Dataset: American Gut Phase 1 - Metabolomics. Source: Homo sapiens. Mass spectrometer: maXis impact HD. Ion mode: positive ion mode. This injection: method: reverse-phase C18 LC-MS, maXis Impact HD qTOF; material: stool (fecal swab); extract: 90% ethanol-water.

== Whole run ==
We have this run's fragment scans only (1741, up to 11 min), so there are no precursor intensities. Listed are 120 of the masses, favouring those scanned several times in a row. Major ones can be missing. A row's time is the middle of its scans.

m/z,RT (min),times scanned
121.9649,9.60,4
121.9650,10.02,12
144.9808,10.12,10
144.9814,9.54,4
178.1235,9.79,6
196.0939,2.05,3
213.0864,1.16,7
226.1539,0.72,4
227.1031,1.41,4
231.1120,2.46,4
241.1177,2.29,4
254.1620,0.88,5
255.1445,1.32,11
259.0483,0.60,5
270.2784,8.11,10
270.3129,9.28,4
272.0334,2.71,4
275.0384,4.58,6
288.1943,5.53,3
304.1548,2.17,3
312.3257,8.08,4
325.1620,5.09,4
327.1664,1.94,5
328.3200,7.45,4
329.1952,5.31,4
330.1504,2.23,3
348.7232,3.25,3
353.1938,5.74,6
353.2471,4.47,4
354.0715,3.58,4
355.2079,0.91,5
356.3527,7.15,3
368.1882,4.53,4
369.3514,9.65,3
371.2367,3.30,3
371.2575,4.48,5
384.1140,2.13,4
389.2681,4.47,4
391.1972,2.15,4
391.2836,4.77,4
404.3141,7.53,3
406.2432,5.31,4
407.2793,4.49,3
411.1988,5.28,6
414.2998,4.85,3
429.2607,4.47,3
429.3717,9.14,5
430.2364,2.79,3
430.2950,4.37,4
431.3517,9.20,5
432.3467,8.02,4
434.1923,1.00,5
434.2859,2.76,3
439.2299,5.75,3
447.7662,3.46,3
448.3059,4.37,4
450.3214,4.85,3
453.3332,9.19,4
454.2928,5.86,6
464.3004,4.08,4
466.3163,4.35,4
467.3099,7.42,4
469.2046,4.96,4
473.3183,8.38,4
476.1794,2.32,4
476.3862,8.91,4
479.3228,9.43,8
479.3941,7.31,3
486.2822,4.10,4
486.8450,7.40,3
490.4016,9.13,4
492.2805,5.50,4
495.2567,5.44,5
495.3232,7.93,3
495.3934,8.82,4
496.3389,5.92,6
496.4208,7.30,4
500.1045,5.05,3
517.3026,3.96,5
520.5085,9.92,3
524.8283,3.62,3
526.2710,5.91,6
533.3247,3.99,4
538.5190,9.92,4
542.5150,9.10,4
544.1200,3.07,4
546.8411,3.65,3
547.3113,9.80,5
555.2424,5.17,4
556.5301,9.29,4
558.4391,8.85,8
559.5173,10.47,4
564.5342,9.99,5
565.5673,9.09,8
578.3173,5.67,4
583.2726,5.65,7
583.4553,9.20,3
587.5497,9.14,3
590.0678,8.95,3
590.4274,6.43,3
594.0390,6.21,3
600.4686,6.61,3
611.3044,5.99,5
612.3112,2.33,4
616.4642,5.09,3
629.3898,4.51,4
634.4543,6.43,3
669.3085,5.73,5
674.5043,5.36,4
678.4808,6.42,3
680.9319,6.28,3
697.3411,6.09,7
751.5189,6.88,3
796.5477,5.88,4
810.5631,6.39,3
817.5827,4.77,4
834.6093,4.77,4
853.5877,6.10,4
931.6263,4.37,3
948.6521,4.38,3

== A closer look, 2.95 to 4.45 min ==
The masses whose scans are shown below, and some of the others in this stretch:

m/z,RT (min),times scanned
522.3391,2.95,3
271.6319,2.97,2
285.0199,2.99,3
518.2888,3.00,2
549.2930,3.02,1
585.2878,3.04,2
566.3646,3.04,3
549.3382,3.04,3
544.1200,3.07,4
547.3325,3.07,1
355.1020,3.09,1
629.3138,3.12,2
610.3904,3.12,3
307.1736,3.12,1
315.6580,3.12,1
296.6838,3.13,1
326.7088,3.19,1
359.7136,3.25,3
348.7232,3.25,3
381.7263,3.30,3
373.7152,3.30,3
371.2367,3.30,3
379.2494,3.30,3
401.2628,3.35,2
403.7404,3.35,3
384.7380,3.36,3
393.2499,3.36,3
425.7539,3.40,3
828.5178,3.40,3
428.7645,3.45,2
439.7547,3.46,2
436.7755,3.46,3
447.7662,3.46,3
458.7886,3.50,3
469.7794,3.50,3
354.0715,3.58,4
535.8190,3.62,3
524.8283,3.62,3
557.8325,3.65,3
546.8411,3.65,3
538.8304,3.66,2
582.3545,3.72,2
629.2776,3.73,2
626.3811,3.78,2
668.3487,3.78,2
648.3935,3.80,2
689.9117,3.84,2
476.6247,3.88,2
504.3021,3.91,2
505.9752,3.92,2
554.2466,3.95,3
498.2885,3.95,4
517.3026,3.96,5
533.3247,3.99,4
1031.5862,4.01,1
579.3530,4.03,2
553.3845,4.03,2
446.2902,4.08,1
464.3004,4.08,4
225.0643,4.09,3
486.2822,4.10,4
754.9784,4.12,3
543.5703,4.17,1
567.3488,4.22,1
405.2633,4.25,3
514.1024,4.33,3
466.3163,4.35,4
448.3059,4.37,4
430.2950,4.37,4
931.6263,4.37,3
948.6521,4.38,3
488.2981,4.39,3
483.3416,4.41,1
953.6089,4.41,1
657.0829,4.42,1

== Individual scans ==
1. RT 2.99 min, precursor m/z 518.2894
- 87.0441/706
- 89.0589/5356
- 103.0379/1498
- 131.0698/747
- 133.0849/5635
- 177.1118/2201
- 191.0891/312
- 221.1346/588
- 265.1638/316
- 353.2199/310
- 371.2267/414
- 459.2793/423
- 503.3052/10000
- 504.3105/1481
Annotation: Low-mass fragments fit 131.0698 C6H11O3+, 103.0379 C4H7O3+, 89.0589 C4H9O2+, 87.0441 C4H7O2+. No confident formula. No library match.

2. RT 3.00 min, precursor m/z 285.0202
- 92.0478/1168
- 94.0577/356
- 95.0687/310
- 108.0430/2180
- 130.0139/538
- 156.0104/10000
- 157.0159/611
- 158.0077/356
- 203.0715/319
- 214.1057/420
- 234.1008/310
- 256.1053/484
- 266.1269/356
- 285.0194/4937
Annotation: Tentatively Sulfachloropyridazine, Nc1ccc(S(=O)(=O)Nc2ccc(Cl)nn2)cc1 (C10H9ClN4O2S, [M+H]+). (p = 0.54). Likely class: Benzene and substituted derivatives. A better scan would help confirm this.
Peak formulas, by exact mass:
  m/z 108.0430 C6H6NO+
  m/z 156.0104 C6H6NO2S+
  m/z 285.0194 C10H10ClN4O2S+ precursor
Chance of each structure for C10H9ClN4O2S [M+H]+:
  Sulfachloropyridazine, Nc1ccc(S(=O)(=O)Nc2ccc(Cl)nn2)cc1 (0.54)
  Sulfaclozine, Nc1ccc(S(=O)(=O)Nc2cncc(Cl)n2)cc1 (0.32)
  sulfachlorpyrazine, Nc1ccc(S(=O)(=O)Nc2cnc(Cl)cn2)cc1 (0.03)
  none of these (0.11)

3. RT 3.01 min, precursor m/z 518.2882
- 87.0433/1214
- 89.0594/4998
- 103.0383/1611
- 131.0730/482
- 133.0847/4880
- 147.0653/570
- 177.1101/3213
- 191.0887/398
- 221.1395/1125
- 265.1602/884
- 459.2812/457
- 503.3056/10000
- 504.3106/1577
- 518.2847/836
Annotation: Low-mass fragments fit 103.0383 C4H7O3+, 89.0594 C4H9O2+, 87.0433 C4H7O2+. No confident formula. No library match.

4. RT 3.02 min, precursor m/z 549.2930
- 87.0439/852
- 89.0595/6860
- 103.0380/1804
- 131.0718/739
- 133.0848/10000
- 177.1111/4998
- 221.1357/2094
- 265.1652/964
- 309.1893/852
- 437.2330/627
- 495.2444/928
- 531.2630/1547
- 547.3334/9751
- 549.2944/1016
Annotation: Low-mass fragments fit 103.0380 C4H7O3+, 89.0595 C4H9O2+, 87.0439 C4H7O2+. No confident formula. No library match.

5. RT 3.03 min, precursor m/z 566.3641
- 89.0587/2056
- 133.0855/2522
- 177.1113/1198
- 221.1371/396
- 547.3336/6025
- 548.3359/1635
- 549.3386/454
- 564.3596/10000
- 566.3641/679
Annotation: Low-mass fragments fit 133.0855 C6H13O3+, 89.0587 C4H9O2+. No confident formula. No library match.

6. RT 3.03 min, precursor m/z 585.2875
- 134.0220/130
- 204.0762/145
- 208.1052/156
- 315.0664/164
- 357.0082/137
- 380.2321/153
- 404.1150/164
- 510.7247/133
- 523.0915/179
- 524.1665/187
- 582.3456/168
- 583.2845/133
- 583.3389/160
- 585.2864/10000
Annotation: Best ion formula, uncertain: C24H50KO13+. A better scan would help confirm this.

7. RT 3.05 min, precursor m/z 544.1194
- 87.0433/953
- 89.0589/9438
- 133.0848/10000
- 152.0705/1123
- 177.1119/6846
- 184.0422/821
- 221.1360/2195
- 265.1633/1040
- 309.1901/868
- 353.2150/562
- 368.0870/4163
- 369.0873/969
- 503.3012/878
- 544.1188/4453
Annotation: [M+H]+ of C22H23F2N3O9S; a weak lead is COc1ccnc(CSc2nc3cc(OC(F)F)ccc3n2C2OC(C(=O)O)C(O)C(O)C2O)c1OC or something close to it. (p = 0.51).
Peak formulas, by exact mass:
  m/z 87.0433 C4H7O2+
  m/z 89.0589 C4H9O2+
  m/z 133.0848 C6H13O3+
  m/z 544.1188 C22H24F2N3O9S+ precursor
Chance of each structure for C22H23F2N3O9S [M+H]+:
  COc1ccnc(CSc2nc3cc(OC(F)F)ccc3n2C2OC(C(=O)O)C(O)C(O)C2O)c1OC (0.35)
  COc1ccnc(CSc2nc3ccc(OC(F)F)cc3n2C2OC(C(=O)O)C(O)C(O)C2O)c1OC (in silico) (0.05)
  none of these (0.60)

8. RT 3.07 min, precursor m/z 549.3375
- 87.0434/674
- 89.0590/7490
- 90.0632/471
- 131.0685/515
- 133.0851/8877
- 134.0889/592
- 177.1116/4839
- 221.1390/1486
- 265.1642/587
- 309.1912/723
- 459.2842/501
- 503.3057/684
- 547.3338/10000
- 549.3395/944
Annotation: Low-mass fragments fit 89.0590 C4H9O2+, 87.0434 C4H7O2+. No confident formula. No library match.

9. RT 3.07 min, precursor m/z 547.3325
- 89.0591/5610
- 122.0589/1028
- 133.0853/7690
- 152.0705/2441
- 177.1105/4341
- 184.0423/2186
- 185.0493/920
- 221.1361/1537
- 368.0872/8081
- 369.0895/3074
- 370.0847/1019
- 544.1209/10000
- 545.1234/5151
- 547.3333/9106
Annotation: Best ion formula, uncertain: C24H51O13+.

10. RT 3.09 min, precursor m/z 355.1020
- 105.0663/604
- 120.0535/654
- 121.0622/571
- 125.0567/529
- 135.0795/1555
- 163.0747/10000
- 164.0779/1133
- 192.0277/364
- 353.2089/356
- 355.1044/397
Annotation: Likely formula C16H18O9 ([M+H]+, ion C16H19O9+). (p = 0.70).
Peak formulas, by exact mass:
  m/z 135.0795 C9H11O+
  m/z 163.0747 C10H11O2+
  m/z 355.1044 C16H19O9+ precursor

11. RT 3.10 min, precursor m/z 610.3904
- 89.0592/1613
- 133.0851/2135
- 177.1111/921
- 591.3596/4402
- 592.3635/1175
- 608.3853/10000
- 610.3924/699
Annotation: Tentatively HO-PEG13-OH, OCCOCCOCCOCCOCCOCCOCCOCCOCCOCCOCCOCCOCCO (C26H54O14, [M+NH4]+). What was isolated is the M+2 isotope of that ion. (p = 0.57)

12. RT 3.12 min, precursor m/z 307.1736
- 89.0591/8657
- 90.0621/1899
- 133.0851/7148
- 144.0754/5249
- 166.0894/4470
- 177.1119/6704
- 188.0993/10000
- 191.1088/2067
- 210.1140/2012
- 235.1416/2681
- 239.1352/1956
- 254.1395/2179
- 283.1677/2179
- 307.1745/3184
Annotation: Low-mass fragments fit 144.0754 C5H10N3O2+, 89.0591 C4H9O2+. No confident formula. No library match.

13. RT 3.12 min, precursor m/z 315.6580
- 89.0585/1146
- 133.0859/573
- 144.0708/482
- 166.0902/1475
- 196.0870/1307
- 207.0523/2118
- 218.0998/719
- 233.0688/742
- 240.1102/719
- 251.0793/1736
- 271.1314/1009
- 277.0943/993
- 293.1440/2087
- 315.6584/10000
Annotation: Low-mass fragments fit 89.0585 C4H9O2+. No confident formula. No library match.

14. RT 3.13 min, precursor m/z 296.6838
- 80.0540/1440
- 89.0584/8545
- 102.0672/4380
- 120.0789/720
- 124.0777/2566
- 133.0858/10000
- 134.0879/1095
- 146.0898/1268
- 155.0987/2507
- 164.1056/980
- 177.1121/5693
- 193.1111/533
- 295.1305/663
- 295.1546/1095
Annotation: Low-mass fragments fit 89.0584 C4H9O2+. No confident formula. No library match.

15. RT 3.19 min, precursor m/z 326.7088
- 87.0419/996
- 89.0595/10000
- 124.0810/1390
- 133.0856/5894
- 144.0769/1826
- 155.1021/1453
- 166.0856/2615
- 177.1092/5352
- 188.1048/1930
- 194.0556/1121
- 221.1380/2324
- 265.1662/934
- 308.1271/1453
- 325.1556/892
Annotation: Low-mass fragments fit 89.0595 C4H9O2+. No confident formula. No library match.

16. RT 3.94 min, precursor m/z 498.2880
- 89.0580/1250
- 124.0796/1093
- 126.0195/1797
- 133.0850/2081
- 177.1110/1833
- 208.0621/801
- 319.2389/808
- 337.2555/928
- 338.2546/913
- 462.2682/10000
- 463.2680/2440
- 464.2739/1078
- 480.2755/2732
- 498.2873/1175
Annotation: The ion is C26H44NO6S+.

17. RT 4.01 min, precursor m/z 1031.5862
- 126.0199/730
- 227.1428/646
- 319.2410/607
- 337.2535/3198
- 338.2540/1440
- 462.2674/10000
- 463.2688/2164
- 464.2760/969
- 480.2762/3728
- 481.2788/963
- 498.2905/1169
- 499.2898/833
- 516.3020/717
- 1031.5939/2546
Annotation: The ion is C52H91N2O14S2+. (p = 1.00). Likely class: Steroids and steroid derivatives.
Peak formulas, by exact mass:
  m/z 227.1428 C16H19O+
  m/z 337.2535 C21H37OS+
  m/z 464.2760 C29H38NO4+
  m/z 1031.5939 C52H91N2O14S2+ precursor

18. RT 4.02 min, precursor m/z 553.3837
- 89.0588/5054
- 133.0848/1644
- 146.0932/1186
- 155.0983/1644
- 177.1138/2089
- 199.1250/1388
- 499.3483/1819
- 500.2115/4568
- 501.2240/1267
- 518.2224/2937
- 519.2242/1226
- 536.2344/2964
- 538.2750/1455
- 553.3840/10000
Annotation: Losses from the precursor: 3 H2O to 499.3483. Low-mass fragments fit 89.0588 C4H9O2+. No confident formula. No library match.

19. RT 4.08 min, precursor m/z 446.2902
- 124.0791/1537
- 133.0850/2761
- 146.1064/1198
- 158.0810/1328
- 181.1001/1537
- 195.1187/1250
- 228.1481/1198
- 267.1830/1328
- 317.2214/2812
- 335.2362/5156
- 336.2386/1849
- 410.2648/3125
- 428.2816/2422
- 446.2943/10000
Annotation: Low-mass fragments fit 158.0810 C7H12NO3+. No confident formula. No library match.

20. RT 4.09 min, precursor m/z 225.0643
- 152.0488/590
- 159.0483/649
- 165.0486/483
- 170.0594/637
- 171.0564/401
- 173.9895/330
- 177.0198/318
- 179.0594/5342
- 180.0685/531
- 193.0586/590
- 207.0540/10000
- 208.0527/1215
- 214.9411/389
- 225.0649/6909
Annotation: Level 2: phenazine-1-carboxylic acid | C13H8N2O2 | [M+H]+ | c1cccc2nc3cccc(C(=O)O)c3nc12. Class: Organoheterocyclic compounds > Diazanaphthalenes.
Peak formulas, by exact mass:
  m/z 152.0488 C11H6N+
  m/z 170.0594 C11H8NO+
  m/z 179.0594 C12H7N2+
  m/z 207.0540 C13H7N2O+
  m/z 225.0649 C13H9N2O2+ precursor

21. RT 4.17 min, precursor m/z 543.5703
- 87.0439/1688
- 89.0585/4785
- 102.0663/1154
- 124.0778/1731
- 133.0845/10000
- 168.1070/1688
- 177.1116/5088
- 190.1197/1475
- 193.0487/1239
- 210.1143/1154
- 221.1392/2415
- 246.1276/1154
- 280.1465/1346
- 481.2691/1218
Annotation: Low-mass fragments fit 89.0585 C4H9O2+, 87.0439 C4H7O2+. No confident formula. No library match.

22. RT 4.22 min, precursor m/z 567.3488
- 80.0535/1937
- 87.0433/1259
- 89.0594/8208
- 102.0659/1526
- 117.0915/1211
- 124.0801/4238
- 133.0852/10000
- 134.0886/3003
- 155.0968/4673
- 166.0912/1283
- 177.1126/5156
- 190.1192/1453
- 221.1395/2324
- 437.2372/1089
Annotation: Low-mass fragments fit 89.0594 C4H9O2+, 87.0433 C4H7O2+. No confident formula. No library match.

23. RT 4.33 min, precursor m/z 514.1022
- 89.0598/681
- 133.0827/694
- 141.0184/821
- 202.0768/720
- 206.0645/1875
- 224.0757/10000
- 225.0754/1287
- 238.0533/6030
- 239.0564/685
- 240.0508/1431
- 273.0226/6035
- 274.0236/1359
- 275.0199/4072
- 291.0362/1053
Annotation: Low-mass fragments fit 141.0184 C6H5O4+, 89.0598 C4H9O2+. No confident formula. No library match.

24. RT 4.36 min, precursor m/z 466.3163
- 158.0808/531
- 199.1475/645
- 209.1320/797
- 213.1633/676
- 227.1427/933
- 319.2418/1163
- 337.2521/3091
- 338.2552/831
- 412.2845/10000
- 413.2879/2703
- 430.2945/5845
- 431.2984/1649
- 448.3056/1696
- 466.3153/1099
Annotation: [M+H]+, C26H43NO6, CC(CCC(=O)NCC(=O)O)C1CCC2C3C(O)CC4CC(O)CCC4(C)C3CC(O)C12C, glycocholic acid [level 2]. Belongs to Lipids and lipid-like molecules / Steroids and steroid derivatives.
Peak formulas, by exact mass:
  m/z 158.0808 C7H12NO3+ (piece *C(C)CCC(=O)NCC(=O)O)
  m/z 199.1475 C15H19+
  m/z 209.1320 C16H17+
  m/z 213.1633 C16H21+
  m/z 227.1427 C16H19O+
  m/z 319.2418 C24H31+
  m/z 337.2521 C24H33O+
  m/z 412.2845 C26H38NO3+
  m/z 430.2945 C26H40NO4+
  m/z 448.3056 C26H42NO5+
  m/z 466.3153 C26H44NO6+ precursor

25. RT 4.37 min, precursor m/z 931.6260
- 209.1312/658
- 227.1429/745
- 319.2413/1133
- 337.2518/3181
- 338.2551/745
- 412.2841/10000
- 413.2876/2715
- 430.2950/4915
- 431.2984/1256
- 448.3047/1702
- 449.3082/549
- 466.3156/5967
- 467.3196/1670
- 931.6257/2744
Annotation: Appears at about the same time as scan 24, and the two masses fit one molecule, C26H43NO6, as [M+H]+ there and [2M+H]+ here. The ion is then C52H87N2O12+.
Peak formulas, by exact mass:
  m/z 209.1312 C16H17+
  m/z 227.1429 C16H19O+
  m/z 319.2413 C24H31+
  m/z 337.2518 C24H33O+
  m/z 412.2841 C26H38NO3+
  m/z 430.2950 C26H40NO4+
  m/z 448.3047 C26H42NO5+
  m/z 466.3156 C26H44NO6+
  m/z 931.6257 C52H87N2O12+ precursor

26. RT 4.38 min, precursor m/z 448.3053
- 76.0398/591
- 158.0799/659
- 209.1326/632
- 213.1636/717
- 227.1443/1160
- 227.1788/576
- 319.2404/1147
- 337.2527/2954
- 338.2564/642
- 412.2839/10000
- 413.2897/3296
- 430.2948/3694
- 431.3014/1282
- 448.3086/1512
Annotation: Elutes with scan 24, and the two masses fit one molecule, C26H43NO6, as [M+H]+ there and [M+H-H2O]+ here. The ion is then C26H42NO5+.
Peak formulas, by exact mass:
  m/z 76.0398 C2H6NO2+
  m/z 158.0799 C7H12NO3+
  m/z 209.1326 C16H17+
  m/z 213.1636 C16H21+
  m/z 227.1788 C17H23+
  m/z 319.2404 C24H31+
  m/z 337.2527 C24H33O+
  m/z 412.2839 C26H38NO3+
  m/z 430.2948 C26H40NO4+
  m/z 431.3014 C26H41NO4+•
  m/z 448.3086 C26H42NO5+ precursor

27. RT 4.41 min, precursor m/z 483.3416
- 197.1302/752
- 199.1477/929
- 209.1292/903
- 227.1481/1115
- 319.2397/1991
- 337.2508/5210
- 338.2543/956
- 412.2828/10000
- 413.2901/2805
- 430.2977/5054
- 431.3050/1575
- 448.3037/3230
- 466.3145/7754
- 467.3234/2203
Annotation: Elutes with scan 24, and together they fit one molecule, C26H43NO6, as [M+H]+ there and [M+NH4]+ here. So this ion is probably C26H47N2O6+.
Peak formulas, by exact mass:
  m/z 199.1477 C15H19+
  m/z 319.2397 C24H31+
  m/z 337.2508 C24H33O+
  m/z 412.2828 C26H38NO3+
  m/z 413.2901 C26H39NO3+•
  m/z 448.3037 C26H42NO5+
  m/z 466.3145 C26H44NO6+
  m/z 467.3234 C26H45NO6+•

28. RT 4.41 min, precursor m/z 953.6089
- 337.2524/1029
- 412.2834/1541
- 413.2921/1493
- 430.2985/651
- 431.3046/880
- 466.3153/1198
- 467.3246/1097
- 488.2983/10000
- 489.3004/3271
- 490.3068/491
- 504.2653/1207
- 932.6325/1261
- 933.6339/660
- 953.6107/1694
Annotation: Elutes with scan 24, and together they fit one molecule, C26H43NO6, as [M+H]+ there and [2M+Na]+ here. The ion is then C52H86N2NaO12+.
Peak formulas, by exact mass:
  m/z 337.2524 C24H33O+
  m/z 412.2834 C26H38NO3+
  m/z 431.3046 C29H39N2O+
  m/z 466.3153 C26H44NO6+
  m/z 953.6107 C52H86N2NaO12+ precursor

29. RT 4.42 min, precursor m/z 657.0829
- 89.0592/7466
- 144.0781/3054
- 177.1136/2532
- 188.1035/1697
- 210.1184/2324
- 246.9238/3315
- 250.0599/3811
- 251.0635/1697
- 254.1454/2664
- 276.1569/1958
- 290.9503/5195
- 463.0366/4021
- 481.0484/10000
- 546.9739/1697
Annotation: Losses from the precursor: C6H8O6 to 481.0484. Low-mass fragments fit 89.0592 C4H9O2+. No confident formula. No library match.

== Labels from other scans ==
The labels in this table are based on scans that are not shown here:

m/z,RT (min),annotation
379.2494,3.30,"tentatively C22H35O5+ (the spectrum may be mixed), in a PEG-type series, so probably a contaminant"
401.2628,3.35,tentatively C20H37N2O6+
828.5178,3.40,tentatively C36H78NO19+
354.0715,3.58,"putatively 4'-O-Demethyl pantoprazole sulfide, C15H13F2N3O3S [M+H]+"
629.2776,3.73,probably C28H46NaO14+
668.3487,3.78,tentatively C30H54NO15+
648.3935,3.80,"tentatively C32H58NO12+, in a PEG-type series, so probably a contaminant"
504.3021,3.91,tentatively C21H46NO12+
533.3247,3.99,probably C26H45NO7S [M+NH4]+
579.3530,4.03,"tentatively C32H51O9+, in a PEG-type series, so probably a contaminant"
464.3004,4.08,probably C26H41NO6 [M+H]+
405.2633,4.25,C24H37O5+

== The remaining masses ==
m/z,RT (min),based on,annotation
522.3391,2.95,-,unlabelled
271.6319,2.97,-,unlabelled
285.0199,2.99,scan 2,"tentatively Sulfachloropyridazine, C10H9ClN4O2S [M+H]+, often an added standard"
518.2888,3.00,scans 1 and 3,unlabelled
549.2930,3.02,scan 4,unlabelled
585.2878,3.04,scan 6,"tentatively C24H50KO13+, in a PEG-type series, so probably a contaminant"
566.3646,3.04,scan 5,unlabelled
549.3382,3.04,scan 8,unlabelled
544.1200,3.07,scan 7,"tentatively COc1ccnc(CSc2nc3cc(OC(F)F)ccc3n2C2OC(C(=O)O)C(O)C(O)C2O)c1OC or an isomer, C22H23F2N3O9S [M+H]+"
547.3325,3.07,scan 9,tentatively C24H51O13+
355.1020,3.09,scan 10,probably C16H18O9 [M+H]+
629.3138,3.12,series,"likely an ethoxylated polymer, in a series with steps of C2H4O"
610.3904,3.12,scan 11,perhaps an isotope peak of C26H58NO14+
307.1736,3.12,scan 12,unlabelled
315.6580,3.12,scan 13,unlabelled
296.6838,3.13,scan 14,unlabelled
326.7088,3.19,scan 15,unlabelled
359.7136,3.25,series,"likely an ethoxylated polymer, in a series with steps of C2H4O"
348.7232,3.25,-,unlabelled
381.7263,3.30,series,"likely an ethoxylated polymer, in a series with steps of C2H4O"
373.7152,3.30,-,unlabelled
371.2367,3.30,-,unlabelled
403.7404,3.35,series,"likely an ethoxylated polymer, in a series with steps of C2H4O"
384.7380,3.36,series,"likely an ethoxylated polymer, in a series with steps of C2H4O"
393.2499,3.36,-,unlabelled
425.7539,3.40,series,"likely an ethoxylated polymer, in a series with steps of C2H4O"
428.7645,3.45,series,"likely an ethoxylated polymer, in a series with steps of C2H4O"
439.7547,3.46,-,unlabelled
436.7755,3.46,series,"likely an ethoxylated polymer, in a series with steps of C2H4O"
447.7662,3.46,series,"likely an ethoxylated polymer, in a series with steps of C2H4O"
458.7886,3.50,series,"likely an ethoxylated polymer, in a series with steps of C2H4O"
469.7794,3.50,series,"likely an ethoxylated polymer, in a series with steps of C2H4O"
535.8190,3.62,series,"likely an ethoxylated polymer, in a series with steps of C2H4O"
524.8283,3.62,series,"likely an ethoxylated polymer, in a series with steps of C2H4O"
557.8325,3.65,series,"likely an ethoxylated polymer, in a series with steps of C2H4O"
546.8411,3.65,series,"likely an ethoxylated polymer, in a series with steps of C2H4O"
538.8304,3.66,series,"likely an ethoxylated polymer, in a series with steps of C2H4O"
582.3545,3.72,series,"likely an ethoxylated polymer, in a series with steps of C2H4O"
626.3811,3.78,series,"likely an ethoxylated polymer, in a series with steps of C2H4O"
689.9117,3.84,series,"likely an ethoxylated polymer, in a series with steps of C2H4O"
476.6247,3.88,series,"likely an ethoxylated polymer, in a series with steps of C2H4O"
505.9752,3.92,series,"likely an ethoxylated polymer, in a series with steps of C2H4O"
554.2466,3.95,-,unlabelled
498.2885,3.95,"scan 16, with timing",probably [M+H-H2O]+ of the molecule that gives 533.3247 (C26H45NO7S)
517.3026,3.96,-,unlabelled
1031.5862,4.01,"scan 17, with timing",probably [2M+H]+ of the molecule that gives 533.3247 (C26H45NO7S)
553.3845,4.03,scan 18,unlabelled
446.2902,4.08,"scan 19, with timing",probably [M+H-H2O]+ of the molecule that gives 464.3004 (C26H41NO6)
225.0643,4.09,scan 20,"putatively phenazine-1-carboxylic acid, C13H8N2O2 [M+H]+"
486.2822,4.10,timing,probably [M+Na]+ of the molecule that gives 464.3004 (C26H41NO6)
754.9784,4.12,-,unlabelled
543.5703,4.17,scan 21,unlabelled
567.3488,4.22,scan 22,unlabelled
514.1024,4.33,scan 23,unlabelled
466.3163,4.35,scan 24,"putatively glycocholic acid, C26H43NO6 [M+H]+"
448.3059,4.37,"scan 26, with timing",probably [M+H-H2O]+ of the molecule that gives 466.3163 (putatively glycocholic acid)
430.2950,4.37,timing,probably [M+H-2H2O]+ of the molecule that gives 466.3163 (putatively glycocholic acid)
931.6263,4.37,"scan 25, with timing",probably [2M+H]+ of the molecule that gives 466.3163 (putatively glycocholic acid)
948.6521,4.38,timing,probably [2M+NH4]+ of the molecule that gives 466.3163 (putatively glycocholic acid)
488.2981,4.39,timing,probably [M+Na]+ of the molecule that gives 466.3163 (putatively glycocholic acid)
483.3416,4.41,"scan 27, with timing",probably [M+NH4]+ of the molecule that gives 466.3163 (putatively glycocholic acid)
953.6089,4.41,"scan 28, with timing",probably [2M+Na]+ of the molecule that gives 466.3163 (putatively glycocholic acid)
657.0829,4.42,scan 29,unlabelled

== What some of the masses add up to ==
- At 3.99 min, 3 masses probably come from one molecule, C26H45NO7S: 533.3247 [M+NH4]+, 498.2885 [M+H-H2O]+ and 1031.5862 [2M+H]+.
- At 4.08 min, 3 masses probably come from one molecule, C26H41NO6: 464.3004 [M+H]+, 486.2822 [M+Na]+ and 446.2902 [M+H-H2O]+.
- At 4.35 min, 8 masses probably come from one molecule, putatively glycocholic acid (C26H43NO6): 466.3163 [M+H]+, 488.2981 [M+Na]+, 483.3416 [M+NH4]+, 448.3059 [M+H-H2O]+, 430.2950 [M+H-2H2O]+, 931.6263 [2M+H]+, 953.6089 [2M+Na]+ and 948.6521 [2M+NH4]+.